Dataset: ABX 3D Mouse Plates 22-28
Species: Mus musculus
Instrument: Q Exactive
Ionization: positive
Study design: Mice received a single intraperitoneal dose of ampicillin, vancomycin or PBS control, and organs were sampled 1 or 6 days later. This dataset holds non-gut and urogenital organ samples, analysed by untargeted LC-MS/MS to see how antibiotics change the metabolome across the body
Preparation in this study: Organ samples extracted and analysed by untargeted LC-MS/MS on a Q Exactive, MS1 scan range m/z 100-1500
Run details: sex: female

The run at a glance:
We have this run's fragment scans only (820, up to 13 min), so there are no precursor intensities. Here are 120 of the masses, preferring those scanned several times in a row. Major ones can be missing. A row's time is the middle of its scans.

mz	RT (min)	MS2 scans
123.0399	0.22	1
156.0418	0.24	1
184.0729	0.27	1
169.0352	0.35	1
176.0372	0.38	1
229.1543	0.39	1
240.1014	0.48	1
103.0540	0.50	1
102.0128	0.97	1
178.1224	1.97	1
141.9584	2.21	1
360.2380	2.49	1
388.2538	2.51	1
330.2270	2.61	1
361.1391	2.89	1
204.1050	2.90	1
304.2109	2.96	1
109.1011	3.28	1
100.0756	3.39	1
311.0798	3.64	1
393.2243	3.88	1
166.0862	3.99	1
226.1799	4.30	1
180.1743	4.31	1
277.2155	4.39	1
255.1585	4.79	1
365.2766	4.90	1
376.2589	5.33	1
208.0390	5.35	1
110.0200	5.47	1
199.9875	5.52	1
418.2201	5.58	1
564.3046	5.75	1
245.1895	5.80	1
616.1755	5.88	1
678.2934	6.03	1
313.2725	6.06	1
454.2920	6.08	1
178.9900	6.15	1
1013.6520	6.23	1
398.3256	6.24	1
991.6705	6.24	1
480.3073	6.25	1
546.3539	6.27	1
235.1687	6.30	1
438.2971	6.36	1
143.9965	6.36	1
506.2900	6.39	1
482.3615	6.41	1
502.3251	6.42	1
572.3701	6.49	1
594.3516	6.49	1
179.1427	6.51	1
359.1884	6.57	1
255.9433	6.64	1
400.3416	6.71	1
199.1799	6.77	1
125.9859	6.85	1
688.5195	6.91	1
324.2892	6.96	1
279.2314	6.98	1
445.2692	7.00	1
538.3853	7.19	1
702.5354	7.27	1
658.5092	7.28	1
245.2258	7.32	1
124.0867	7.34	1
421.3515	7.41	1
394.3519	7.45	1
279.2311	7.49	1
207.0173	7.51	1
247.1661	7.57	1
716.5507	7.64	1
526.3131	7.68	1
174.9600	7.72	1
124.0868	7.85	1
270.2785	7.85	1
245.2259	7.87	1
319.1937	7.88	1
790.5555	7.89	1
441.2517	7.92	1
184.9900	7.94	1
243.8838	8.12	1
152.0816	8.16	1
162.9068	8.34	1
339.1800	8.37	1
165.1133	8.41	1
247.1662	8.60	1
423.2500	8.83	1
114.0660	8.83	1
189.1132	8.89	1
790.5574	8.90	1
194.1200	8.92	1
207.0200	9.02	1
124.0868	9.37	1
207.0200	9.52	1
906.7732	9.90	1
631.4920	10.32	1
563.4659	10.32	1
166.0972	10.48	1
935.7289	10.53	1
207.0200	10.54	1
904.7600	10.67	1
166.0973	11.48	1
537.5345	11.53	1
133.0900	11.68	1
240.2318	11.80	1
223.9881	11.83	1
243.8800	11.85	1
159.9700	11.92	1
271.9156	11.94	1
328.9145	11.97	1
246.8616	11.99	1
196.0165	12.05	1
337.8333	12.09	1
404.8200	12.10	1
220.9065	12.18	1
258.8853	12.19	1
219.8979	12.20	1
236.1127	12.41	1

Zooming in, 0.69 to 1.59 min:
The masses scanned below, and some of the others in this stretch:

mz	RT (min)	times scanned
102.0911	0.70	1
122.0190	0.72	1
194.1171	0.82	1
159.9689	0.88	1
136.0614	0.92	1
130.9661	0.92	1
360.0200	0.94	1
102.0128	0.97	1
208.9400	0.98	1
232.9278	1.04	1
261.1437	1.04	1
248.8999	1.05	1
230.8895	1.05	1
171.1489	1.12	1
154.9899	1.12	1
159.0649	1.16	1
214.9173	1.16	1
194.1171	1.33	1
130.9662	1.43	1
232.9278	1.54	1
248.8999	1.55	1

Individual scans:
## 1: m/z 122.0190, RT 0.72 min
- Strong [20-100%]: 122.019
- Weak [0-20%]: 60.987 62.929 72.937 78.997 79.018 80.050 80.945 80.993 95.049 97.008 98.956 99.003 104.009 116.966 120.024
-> Neutral losses: H2O to 104.009.

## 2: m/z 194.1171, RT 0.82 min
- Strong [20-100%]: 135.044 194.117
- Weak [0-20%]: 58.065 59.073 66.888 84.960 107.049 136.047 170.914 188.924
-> [M]+ of C11H16NO2; best candidate, uncertain: (4-carboxyphenyl)methyl-trimethylazanium, C[N+](C)(C)Cc1ccc(C(=O)O)cc1. Estimated probability 0.56.
Annotated peaks: 58.065 C3H8N+ (loss of C8H8O2); 135.044 C8H7O2+ (loss of C3H9N); 194.117 C11H16NO2+ (precursor)
Possible structures for C11H16NO2 [M]+ (probability): (4-carboxyphenyl)methyl-trimethylazanium, C[N+](C)(C)Cc1ccc(C(=O)O)cc1, p=0.56; (3-carboxyphenyl)methyl-trimethylazanium, C[N+](C)(C)Cc1cccc(C(=O)O)c1, p=0.06; none of these, p=0.38

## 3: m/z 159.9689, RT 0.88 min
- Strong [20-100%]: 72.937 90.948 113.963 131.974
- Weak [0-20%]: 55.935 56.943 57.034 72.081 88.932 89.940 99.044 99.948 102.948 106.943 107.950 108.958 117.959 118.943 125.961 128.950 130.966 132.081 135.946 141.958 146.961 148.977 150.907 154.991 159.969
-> Reads as inorganic or metal-containing ion. Estimated probability 0.80.

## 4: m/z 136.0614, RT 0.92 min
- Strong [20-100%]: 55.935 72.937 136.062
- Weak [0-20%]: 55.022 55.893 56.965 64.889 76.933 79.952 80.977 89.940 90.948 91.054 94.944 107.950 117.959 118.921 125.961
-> Reads as inorganic or metal-containing ion. Estimated probability 0.80.

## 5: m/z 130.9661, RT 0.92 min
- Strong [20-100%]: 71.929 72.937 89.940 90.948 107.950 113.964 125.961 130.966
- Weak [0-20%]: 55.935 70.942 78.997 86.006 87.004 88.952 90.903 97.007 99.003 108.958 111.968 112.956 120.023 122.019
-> Reads as inorganic or metal-containing ion. Estimated probability 0.80.

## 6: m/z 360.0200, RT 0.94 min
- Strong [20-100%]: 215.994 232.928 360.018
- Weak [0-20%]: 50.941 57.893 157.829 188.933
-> Reads as inorganic or metal-containing ion. Estimated probability 0.65.

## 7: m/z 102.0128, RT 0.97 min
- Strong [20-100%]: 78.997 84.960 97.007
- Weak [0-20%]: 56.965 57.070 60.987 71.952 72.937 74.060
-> Reads as inorganic or metal-containing ion. Estimated probability 0.80.

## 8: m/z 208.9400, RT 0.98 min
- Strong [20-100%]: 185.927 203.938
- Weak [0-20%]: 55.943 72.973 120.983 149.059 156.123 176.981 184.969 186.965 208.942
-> Reads as inorganic or metal-containing ion. Estimated probability 0.80.

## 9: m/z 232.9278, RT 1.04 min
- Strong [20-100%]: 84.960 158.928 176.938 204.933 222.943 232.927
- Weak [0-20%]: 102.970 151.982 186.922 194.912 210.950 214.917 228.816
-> Reads as inorganic or metal-containing ion. Estimated probability 0.80.

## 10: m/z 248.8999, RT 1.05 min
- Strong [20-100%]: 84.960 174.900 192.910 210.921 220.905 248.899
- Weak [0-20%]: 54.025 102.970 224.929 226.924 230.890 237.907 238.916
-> Reads as inorganic or metal-containing ion. Estimated probability 0.80.

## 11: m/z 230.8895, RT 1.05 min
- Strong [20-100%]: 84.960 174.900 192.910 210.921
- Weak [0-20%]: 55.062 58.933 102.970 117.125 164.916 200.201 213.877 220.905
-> Reads as inorganic or metal-containing ion. Estimated probability 0.80.

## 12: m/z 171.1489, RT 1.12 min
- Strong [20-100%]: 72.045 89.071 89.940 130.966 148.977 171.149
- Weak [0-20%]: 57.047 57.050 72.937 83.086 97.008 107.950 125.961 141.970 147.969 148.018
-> [M+H]+ of C9H18N2O; best candidate, uncertain: 3-Cyclohexyl-1,1-dimethylurea, CN(C)C(=O)NC1CCCCC1. Estimated probability 0.60.
Annotated peaks: 72.045 C3H6NO+ (loss of C6H13N); 83.086 C6H11+ (loss of C3H8N2O); 89.071 C3H9N2O+ (loss of C6H10); 171.149 C9H19N2O+ (precursor)
Possible structures for C9H18N2O [M+H]+ (probability): 3-Cyclohexyl-1,1-dimethylurea, CN(C)C(=O)NC1CCCCC1, p=0.60; none of these, p=0.40

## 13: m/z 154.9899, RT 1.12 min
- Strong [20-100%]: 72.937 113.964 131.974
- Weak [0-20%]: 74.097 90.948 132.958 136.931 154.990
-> Reads as inorganic or metal-containing ion. Estimated probability 0.80.

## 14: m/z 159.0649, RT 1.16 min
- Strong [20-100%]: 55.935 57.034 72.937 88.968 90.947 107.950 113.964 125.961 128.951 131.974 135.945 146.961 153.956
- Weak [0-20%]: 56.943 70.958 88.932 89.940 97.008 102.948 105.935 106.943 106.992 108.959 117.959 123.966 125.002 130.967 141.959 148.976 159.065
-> Ion formula probably C7H11O4+. A better scan would help confirm this. Much of the strong signal is not assigned to this ion.

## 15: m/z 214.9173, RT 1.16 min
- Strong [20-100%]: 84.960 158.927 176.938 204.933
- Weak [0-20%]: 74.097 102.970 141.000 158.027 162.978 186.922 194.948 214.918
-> Reads as inorganic or metal-containing ion. Estimated probability 0.80.

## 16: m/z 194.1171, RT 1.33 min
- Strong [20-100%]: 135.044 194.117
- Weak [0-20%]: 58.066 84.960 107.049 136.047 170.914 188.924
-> [M]+ of C11H16NO2; best candidate, uncertain: (4-carboxyphenyl)methyl-trimethylazanium, C[N+](C)(C)Cc1ccc(C(=O)O)cc1. Estimated probability 0.58.
Annotated peaks: 58.066 C3H8N+ (loss of C8H8O2); 107.049 C7H7O+ (loss of C4H9NO); 135.044 C8H7O2+ (loss of C3H9N); 194.117 C11H16NO2+ (precursor)
Possible structures for C11H16NO2 [M]+ (probability): (4-carboxyphenyl)methyl-trimethylazanium, C[N+](C)(C)Cc1ccc(C(=O)O)cc1, p=0.58; (3-carboxyphenyl)methyl-trimethylazanium, C[N+](C)(C)Cc1cccc(C(=O)O)c1, p=0.06; none of these, p=0.36

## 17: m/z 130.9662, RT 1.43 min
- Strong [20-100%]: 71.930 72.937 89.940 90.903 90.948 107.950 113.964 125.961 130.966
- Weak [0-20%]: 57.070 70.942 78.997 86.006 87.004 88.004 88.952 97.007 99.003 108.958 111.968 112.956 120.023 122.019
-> Reads as inorganic or metal-containing ion. Estimated probability 0.80.

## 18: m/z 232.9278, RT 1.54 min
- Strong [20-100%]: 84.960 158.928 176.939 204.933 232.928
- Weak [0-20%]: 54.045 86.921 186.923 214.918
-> Reads as inorganic or metal-containing ion. Estimated probability 0.80.

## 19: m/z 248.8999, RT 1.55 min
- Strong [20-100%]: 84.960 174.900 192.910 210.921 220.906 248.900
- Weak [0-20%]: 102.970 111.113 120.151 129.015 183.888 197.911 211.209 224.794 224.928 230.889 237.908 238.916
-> Reads as inorganic or metal-containing ion. Estimated probability 0.80.

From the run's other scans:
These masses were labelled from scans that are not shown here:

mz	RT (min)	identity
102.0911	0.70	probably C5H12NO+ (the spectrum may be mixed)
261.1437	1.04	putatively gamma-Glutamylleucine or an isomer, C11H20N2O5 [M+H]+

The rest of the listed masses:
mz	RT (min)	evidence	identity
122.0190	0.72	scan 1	unknown
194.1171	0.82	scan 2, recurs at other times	tentatively (4-carboxyphenyl)methyl-trimethylazanium, C11H16NO2 [M]+, usually a lab contaminant (perhaps background, or a peak's tail)
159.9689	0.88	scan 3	probably an inorganic or metal-containing ion
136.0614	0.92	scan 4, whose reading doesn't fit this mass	unknown
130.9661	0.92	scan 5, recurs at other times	probably an inorganic or metal-containing ion (perhaps background, or a peak's tail)
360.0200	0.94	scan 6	probably an inorganic or metal-containing ion
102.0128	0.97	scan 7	probably an inorganic or metal-containing ion
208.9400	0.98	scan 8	probably an inorganic or metal-containing ion
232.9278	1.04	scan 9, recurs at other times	probably an inorganic or metal-containing ion (perhaps background, or a peak's tail)
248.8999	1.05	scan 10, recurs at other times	probably an inorganic or metal-containing ion (perhaps background, or a peak's tail)
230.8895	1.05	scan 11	probably an inorganic or metal-containing ion
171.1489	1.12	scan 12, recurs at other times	tentatively 3-Cyclohexyl-1,1-dimethylurea, C9H18N2O [M+H]+ (perhaps background, or a peak's tail)
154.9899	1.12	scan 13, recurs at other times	probably an inorganic or metal-containing ion (perhaps background, or a peak's tail)
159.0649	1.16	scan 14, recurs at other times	tentatively C7H11O4+ (the spectrum may be mixed) (perhaps background, or a peak's tail)
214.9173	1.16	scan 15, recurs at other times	probably an inorganic or metal-containing ion (perhaps background, or a peak's tail)
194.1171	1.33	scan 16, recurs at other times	tentatively (4-carboxyphenyl)methyl-trimethylazanium, C11H16NO2 [M]+, usually a lab contaminant (perhaps background, or a peak's tail)
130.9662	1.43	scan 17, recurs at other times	probably an inorganic or metal-containing ion (perhaps background, or a peak's tail)
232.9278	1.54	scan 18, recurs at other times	probably an inorganic or metal-containing ion (perhaps background, or a peak's tail)
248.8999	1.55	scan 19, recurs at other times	probably an inorganic or metal-containing ion (perhaps background, or a peak's tail)